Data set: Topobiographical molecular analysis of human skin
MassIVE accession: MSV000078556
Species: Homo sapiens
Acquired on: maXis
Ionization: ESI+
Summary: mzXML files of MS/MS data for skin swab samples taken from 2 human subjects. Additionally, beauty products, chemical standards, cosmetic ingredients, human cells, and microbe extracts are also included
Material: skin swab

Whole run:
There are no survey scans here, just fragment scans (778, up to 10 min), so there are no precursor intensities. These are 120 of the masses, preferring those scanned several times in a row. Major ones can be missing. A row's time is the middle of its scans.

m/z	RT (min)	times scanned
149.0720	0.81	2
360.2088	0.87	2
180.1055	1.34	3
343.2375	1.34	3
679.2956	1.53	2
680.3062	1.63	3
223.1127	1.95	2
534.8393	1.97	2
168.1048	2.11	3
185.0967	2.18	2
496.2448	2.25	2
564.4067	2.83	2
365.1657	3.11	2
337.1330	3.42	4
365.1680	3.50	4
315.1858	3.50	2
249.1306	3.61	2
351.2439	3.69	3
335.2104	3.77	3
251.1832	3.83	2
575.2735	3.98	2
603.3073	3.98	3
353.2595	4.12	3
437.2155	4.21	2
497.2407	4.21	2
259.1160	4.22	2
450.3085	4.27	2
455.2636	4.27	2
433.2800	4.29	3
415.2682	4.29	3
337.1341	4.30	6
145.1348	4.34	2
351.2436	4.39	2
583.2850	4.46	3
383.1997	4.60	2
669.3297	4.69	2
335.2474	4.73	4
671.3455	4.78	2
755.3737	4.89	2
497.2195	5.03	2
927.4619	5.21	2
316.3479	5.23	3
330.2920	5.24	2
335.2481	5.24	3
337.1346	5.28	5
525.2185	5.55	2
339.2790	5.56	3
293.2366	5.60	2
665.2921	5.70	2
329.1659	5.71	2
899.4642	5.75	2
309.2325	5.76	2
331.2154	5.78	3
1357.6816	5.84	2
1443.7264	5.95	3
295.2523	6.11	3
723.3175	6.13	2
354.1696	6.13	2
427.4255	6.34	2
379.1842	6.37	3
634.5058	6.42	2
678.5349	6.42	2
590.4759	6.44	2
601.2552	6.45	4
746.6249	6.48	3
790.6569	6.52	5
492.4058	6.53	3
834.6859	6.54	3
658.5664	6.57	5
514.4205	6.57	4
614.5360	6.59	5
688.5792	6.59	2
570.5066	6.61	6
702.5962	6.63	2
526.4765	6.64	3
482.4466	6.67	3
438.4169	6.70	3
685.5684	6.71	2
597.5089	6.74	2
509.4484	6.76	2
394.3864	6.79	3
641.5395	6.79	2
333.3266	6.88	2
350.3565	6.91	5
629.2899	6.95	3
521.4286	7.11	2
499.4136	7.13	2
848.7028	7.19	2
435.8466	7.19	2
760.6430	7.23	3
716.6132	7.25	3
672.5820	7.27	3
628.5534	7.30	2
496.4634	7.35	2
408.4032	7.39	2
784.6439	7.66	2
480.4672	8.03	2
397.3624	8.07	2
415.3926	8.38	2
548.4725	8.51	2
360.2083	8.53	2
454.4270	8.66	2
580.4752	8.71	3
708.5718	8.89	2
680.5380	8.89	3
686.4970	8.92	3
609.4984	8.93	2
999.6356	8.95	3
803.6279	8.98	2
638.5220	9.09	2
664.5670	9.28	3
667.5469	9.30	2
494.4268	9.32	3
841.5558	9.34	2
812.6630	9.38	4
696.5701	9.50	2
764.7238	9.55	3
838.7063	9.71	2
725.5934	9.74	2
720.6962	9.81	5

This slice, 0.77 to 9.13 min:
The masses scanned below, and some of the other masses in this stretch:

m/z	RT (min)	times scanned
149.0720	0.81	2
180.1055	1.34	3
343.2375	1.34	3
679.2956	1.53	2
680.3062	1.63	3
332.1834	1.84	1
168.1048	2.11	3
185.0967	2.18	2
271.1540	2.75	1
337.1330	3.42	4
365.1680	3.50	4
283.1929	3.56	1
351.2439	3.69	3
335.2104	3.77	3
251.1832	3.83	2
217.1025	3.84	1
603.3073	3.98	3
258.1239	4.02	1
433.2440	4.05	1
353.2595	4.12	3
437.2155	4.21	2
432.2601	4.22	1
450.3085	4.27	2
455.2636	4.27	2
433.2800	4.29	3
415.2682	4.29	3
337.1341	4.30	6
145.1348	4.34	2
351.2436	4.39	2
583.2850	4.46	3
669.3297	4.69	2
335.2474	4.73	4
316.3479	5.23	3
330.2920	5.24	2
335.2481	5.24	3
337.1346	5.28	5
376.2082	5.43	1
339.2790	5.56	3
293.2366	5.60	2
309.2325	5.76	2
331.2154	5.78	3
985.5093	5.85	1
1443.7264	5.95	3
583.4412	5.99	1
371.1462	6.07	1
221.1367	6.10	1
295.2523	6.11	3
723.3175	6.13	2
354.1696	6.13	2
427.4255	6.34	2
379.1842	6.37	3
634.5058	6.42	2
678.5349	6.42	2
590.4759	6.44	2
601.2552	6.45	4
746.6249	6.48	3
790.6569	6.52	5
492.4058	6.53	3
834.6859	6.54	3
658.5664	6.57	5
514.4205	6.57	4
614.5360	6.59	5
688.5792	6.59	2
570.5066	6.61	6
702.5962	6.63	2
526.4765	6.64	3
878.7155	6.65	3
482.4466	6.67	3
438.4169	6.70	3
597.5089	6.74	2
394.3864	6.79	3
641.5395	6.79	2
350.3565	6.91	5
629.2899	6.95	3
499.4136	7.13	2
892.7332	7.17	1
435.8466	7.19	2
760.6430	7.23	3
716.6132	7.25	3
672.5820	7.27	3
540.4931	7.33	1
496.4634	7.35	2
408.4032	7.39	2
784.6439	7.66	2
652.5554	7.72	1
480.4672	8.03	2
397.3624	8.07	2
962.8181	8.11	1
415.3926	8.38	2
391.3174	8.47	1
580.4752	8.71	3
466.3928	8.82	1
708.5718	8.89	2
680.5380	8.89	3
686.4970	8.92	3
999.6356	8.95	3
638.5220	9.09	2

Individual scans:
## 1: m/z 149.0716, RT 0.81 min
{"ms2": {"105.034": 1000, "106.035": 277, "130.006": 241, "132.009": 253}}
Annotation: Tentative composition C8H9N2O+. Confidence 0.51.
Structure candidates for C8H8N2O [M+H]+, most likely first:
2-hydrazinylidene-1-phenylethanone, NN=CC(=O)c1ccccc1 0.15
other 0.85

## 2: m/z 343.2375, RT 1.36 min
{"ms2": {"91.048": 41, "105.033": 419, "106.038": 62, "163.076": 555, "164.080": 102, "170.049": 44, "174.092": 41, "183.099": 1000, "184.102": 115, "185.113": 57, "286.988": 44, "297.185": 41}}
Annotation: Tentative composition C21H31N2O2+. This ion alone may not settle the call. Much of the strong signal is not assigned to this ion.

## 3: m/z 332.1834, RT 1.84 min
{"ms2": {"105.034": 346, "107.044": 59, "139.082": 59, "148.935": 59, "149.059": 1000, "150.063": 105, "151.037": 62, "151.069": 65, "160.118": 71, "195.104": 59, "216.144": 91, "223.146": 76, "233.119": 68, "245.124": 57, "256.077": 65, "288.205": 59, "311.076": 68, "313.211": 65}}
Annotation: Tentative composition C19H26NO4+. A better scan would help confirm this. Confidence 0.77.

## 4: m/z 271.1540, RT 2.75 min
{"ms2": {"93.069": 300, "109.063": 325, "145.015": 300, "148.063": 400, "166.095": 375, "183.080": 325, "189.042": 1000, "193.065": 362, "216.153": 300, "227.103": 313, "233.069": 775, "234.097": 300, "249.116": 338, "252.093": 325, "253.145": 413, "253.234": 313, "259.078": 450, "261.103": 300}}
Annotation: Tentative composition C14H23O5+. This ion alone may not settle the call.

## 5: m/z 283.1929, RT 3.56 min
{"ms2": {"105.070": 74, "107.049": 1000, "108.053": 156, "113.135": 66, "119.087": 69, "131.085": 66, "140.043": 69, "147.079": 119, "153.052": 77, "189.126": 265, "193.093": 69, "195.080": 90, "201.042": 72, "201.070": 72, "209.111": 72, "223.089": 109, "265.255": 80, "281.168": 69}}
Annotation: Tentative composition C16H27O4+. A better scan would help confirm this. Confidence 0.62.

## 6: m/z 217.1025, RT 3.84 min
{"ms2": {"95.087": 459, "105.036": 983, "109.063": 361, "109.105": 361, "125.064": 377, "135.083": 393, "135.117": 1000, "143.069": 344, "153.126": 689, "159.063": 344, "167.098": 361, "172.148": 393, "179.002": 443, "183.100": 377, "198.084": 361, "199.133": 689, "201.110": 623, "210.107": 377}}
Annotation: Tentative composition C9H17N2O2S+. A better scan would help confirm this.

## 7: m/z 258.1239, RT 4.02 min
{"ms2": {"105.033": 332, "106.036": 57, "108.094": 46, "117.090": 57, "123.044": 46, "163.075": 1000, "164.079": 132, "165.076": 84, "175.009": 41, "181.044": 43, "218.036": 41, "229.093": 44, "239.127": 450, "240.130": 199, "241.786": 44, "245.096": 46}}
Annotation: Peaks explained: 163.075 C10H11O2+, 105.033 C7H5O+. Tentative composition C14H16N3O2+. Confidence 0.53.

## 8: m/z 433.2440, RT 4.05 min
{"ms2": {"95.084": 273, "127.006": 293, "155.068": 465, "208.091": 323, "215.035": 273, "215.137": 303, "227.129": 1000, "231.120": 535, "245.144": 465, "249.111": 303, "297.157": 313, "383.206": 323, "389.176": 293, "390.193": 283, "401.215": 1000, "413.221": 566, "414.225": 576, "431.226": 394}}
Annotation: Tentative composition C21H37O9+. A better scan would help confirm this.

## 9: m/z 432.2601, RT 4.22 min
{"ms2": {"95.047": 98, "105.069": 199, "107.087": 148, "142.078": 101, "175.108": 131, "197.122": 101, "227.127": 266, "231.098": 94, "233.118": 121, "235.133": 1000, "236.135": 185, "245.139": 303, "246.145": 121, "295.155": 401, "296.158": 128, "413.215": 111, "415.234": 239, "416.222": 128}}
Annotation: Tentative composition C21H38NO8+. This ion alone may not settle the call. Confidence 0.61.

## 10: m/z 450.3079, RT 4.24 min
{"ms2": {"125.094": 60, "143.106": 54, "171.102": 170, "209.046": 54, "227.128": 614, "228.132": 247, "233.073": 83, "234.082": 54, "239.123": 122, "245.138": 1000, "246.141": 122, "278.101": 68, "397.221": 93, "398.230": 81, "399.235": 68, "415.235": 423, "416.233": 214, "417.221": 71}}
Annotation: Assigned product ions: 245.138 C12H21O5+, 227.128 C12H19O4+, 171.102 C9H15O3+. Tentative composition C22H44NO8+.

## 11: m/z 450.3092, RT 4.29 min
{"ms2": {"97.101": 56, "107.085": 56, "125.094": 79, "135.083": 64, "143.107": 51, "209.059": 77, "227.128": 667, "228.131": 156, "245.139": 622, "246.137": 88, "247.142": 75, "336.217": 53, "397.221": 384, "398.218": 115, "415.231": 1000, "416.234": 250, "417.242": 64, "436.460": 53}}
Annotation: Assigned product ions: 245.139 C12H21O5+, 227.128 C12H19O4+, 125.094 C8H13O+, 97.101 C7H13+. Tentative composition C22H44NO8+. Much of the strong signal is not assigned to this ion.

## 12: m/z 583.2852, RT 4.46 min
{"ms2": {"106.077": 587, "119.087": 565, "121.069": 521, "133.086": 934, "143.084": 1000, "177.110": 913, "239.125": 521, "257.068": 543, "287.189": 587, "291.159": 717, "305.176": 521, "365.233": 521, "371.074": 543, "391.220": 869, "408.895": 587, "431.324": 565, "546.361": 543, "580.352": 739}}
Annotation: Tentative composition C38H40NaO4+. This ion alone may not settle the call.

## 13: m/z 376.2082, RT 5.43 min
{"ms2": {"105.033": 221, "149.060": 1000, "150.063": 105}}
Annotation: Fragments: 149.060 C9H9O2+, 105.033 C7H5O+. Tentative composition C21H30NO5+. Confidence 0.73.

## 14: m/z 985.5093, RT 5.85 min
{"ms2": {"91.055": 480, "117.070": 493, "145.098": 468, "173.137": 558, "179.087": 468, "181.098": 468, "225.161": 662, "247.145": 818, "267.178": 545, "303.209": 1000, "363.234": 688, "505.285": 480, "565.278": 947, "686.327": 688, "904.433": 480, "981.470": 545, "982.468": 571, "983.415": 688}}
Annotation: Tentative composition C51H78NaO17+. This ion alone may not settle the call. Confidence 0.73.

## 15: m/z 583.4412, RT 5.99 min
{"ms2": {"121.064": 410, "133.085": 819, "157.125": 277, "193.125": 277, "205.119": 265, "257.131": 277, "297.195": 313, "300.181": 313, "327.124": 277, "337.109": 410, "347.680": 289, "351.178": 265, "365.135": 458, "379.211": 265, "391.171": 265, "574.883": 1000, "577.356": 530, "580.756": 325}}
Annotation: Peaks explained: 133.085 C6H13O3+, 121.064 C8H9O+. Tentative composition C30H63O10+.

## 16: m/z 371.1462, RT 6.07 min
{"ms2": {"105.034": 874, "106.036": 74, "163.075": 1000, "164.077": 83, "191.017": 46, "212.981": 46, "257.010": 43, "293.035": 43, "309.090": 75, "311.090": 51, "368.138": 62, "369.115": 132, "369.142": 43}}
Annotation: Tentative composition C21H23O6+. A better scan would help confirm this. Confidence 0.86.

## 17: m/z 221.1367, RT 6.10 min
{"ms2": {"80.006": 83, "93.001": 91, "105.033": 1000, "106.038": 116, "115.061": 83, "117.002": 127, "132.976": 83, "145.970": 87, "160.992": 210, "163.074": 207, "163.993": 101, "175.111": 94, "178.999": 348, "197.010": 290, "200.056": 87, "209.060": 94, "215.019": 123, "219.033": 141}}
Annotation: Tentative composition C10H21O5+. Possibly formed in the source. Much of the strong signal is not assigned to this ion.

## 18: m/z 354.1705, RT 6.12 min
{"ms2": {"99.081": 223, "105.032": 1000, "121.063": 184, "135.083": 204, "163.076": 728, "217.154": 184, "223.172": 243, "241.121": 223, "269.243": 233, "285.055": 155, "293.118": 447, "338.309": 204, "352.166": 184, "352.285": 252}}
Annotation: Fragments: 293.118 C19H17O3+, 163.076 C10H11O2+, 105.032 C7H5O+. Tentative composition C21H24NO4+. Confidence 0.80.

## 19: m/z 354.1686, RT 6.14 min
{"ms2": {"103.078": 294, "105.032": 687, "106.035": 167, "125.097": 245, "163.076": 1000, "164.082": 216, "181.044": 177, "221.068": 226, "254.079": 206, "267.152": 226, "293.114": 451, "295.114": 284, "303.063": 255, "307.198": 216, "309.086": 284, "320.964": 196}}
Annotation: Tentative composition C21H24NO4+. A better scan would help confirm this. Confidence 0.78.

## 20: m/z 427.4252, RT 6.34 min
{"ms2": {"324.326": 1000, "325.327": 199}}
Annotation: Tentative composition C26H55N2O2+. Confidence 0.60.

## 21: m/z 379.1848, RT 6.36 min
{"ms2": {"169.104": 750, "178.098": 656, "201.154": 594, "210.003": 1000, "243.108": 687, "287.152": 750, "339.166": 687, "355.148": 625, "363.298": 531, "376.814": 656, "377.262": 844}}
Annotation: Tentative composition C22H28NaO4+. This ion alone may not settle the call.

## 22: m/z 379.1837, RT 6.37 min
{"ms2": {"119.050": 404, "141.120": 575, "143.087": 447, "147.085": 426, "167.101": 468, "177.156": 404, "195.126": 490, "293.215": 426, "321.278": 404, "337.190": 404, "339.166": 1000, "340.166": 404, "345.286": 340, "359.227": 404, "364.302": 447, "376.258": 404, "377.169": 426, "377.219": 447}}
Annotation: Tentative composition C22H28NaO4+. This ion alone may not settle the call.

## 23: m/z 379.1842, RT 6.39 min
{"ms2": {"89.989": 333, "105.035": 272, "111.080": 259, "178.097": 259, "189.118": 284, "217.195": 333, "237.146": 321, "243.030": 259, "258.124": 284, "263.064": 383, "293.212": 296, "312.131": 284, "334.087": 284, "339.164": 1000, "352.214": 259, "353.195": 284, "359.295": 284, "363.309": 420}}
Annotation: Tentative composition C22H28NaO4+. This ion alone may not settle the call.

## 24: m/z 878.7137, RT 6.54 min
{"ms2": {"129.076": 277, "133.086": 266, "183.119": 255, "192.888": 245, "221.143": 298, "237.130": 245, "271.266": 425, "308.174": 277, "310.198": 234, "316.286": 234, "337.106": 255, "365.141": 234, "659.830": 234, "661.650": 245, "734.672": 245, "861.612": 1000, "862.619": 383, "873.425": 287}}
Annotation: Tentative composition C56H96NO6+. A better scan would help confirm this.

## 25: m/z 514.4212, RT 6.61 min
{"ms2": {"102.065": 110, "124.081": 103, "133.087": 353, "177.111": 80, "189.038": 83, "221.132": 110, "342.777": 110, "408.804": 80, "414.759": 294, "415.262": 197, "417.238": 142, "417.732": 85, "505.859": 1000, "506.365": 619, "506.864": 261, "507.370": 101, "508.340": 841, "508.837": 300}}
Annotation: Tentative composition C26H58NO8+. What was isolated is the M+2 isotope of that ion.

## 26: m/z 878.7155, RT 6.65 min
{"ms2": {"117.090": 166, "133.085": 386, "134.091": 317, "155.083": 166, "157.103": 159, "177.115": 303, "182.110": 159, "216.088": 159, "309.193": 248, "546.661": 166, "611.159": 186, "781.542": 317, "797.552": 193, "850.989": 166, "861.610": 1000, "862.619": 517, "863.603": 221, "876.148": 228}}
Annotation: Tentative composition C56H96NO6+. A better scan would help confirm this.

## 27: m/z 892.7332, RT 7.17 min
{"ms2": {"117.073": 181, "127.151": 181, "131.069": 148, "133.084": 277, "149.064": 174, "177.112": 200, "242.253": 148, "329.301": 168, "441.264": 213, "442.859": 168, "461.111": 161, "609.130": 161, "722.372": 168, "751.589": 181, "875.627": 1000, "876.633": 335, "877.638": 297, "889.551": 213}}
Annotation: Tentative composition C57H98NO6+. A better scan would help confirm this.

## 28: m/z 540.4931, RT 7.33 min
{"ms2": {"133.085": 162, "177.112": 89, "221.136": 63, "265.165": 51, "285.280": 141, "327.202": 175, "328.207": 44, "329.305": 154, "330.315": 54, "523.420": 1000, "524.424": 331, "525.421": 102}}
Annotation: Assigned ions: 329.305 C20H41O3+, 285.280 C18H37O2+. Tentative composition C33H66NO4+. Much of the strong signal is not assigned to this ion.

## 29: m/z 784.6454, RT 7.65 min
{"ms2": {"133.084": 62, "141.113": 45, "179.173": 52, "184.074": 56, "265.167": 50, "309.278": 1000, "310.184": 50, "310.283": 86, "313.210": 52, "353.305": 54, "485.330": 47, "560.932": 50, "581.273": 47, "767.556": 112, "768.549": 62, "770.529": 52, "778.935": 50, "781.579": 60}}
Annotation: Assigned product ions: 353.305 C22H41O3+, 309.278 C20H37O2+. Tentative composition C49H86NO6+.

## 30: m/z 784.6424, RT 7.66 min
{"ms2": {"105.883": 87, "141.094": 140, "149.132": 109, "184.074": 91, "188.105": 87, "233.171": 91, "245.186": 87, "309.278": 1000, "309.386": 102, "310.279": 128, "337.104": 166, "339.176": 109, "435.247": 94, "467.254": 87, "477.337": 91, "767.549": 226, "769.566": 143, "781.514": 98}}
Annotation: Tentative composition C49H86NO6+.

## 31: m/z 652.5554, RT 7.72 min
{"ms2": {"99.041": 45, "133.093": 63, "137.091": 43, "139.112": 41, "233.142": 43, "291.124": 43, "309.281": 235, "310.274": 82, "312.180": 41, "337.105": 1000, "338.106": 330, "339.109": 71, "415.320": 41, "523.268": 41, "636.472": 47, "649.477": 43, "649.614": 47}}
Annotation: Tentative composition C39H74NO6+. A better scan would help confirm this.

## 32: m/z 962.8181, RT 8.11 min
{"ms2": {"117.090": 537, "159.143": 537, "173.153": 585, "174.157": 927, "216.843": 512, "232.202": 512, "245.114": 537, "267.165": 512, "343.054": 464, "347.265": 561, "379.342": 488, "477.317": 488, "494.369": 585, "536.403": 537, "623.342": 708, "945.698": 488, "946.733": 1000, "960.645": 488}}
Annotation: Fragment formulas: 536.403 C35H54NO3+, 245.114 C15H17O3+, 173.153 C10H21O2+, 117.090 C6H13O2+. Tentative composition C62H108NO6+.

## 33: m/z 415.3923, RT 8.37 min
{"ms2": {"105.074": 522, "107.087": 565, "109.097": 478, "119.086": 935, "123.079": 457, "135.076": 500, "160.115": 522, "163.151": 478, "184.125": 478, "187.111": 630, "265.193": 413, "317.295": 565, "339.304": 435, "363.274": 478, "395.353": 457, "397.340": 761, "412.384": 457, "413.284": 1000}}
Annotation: Tentative composition C29H51O+. This ion alone may not settle the call.

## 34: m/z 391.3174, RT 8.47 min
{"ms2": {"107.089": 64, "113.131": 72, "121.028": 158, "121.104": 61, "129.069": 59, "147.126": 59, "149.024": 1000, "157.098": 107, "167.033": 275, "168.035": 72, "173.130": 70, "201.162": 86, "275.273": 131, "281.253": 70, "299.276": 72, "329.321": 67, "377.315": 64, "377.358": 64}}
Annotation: Tentative composition C25H43O3+. The call may need more than this one scan.

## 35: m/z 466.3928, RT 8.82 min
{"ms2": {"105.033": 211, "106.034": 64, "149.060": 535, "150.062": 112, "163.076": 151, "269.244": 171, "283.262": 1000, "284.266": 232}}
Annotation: Tentative composition C28H52NO4+. A better scan would help confirm this. Confidence 0.72.

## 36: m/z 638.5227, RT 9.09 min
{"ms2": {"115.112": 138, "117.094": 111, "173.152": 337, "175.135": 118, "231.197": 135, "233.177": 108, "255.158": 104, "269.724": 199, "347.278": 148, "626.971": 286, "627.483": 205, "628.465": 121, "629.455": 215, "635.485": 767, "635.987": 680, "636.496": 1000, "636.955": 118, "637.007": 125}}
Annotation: Fragment formulas: 347.278 C19H39O5+, 173.152 C10H21O2+, 115.112 C7H15O+. Tentative composition C34H72NO9+.

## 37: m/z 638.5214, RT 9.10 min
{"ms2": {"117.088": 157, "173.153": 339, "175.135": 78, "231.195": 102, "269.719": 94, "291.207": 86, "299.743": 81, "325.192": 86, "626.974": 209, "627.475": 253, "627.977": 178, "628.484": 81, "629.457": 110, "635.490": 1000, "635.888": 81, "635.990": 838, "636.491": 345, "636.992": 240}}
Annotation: Tentative composition C34H72NO9+. A better scan would help confirm this.

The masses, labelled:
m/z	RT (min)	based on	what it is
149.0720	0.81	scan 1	tentatively C8H9N2O+
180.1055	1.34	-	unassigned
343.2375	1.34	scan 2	tentatively C21H31N2O2+ (the spectrum may be mixed)
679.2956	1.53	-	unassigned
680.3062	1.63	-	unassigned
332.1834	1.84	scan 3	tentatively C19H26NO4+
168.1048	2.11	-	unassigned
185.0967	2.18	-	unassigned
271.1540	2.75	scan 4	tentatively C14H23O5+
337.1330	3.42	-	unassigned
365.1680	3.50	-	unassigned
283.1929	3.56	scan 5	tentatively C16H27O4+
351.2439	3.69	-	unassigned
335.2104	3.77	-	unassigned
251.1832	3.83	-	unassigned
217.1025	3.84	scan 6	tentatively C9H17N2O2S+
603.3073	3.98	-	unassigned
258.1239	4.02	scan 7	tentatively C14H16N3O2+
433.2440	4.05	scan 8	tentatively C21H37O9+
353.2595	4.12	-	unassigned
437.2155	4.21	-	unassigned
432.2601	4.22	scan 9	tentatively C21H38NO8+
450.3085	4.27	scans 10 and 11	tentatively C22H44NO8+
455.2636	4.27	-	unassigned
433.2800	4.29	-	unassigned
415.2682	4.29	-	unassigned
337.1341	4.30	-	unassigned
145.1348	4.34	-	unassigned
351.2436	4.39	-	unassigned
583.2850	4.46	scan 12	tentatively C38H40NaO4+
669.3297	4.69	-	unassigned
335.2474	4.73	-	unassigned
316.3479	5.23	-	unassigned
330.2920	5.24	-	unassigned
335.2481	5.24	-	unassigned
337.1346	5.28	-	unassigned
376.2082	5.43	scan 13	tentatively C21H30NO5+
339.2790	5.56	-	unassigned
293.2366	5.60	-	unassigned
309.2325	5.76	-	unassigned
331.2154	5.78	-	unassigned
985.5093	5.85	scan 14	tentatively C51H78NaO17+
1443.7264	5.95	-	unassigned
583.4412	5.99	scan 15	tentatively C30H63O10+
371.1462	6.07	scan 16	tentatively C21H23O6+
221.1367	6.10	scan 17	tentatively C10H21O5+ (the spectrum may be mixed)
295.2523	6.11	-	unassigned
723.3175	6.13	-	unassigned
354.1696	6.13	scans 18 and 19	tentatively C21H24NO4+
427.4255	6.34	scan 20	tentatively C26H55N2O2+
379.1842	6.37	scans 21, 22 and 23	tentatively C22H28NaO4+
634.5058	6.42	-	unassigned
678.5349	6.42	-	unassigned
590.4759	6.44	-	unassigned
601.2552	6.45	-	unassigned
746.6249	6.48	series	probably a PEG-type polymer or detergent, one of a series 44.026 Da apart in neutral mass
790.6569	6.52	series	probably a PEG-type polymer or detergent, one of a series 44.026 Da apart in neutral mass
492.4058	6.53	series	probably a PEG-type polymer or detergent, one of a series 44.026 Da apart in neutral mass
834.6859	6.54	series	probably a PEG-type polymer or detergent, one of a series 44.026 Da apart in neutral mass
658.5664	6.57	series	probably a PEG-type polymer or detergent, one of a series 44.026 Da apart in neutral mass
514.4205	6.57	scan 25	perhaps an isotope peak of C26H58NO8+, in a PEG-type series, so probably a contaminant
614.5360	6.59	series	probably a PEG-type polymer or detergent, one of a series 44.026 Da apart in neutral mass
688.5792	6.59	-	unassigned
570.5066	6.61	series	probably a PEG-type polymer or detergent, one of a series 44.026 Da apart in neutral mass
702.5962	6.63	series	probably a PEG-type polymer or detergent, one of a series 44.026 Da apart in neutral mass
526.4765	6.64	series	probably a PEG-type polymer or detergent, one of a series 44.026 Da apart in neutral mass
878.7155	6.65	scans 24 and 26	tentatively C56H96NO6+
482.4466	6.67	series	probably a PEG-type polymer or detergent, one of a series 44.026 Da apart in neutral mass
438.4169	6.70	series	probably a PEG-type polymer or detergent, one of a series 44.026 Da apart in neutral mass
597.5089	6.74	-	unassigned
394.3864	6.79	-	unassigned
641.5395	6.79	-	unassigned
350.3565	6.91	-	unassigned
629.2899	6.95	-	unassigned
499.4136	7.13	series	probably a PEG-type polymer or detergent, one of a series 44.026 Da apart in neutral mass
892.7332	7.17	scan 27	tentatively C57H98NO6+, in a PEG-type series, so probably a contaminant
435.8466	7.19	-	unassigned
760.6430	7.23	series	probably a PEG-type polymer or detergent, one of a series 44.026 Da apart in neutral mass
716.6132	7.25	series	probably a PEG-type polymer or detergent, one of a series 44.026 Da apart in neutral mass
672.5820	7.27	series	probably a PEG-type polymer or detergent, one of a series 44.026 Da apart in neutral mass
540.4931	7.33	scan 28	tentatively C33H66NO4+ (the spectrum may be mixed), in a PEG-type series, so probably a contaminant
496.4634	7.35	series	probably a PEG-type polymer or detergent, one of a series 44.026 Da apart in neutral mass
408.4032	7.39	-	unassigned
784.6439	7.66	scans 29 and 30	tentatively C49H86NO6+
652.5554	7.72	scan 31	tentatively C39H74NO6+
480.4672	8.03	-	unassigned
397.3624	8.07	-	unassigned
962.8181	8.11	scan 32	tentatively C62H108NO6+
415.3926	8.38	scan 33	tentatively C29H51O+
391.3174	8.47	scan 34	tentatively C25H43O3+
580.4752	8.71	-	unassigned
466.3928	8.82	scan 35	tentatively C28H52NO4+
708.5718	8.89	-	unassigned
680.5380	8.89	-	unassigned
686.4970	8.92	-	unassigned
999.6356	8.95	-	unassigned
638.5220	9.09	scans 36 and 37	tentatively C34H72NO9+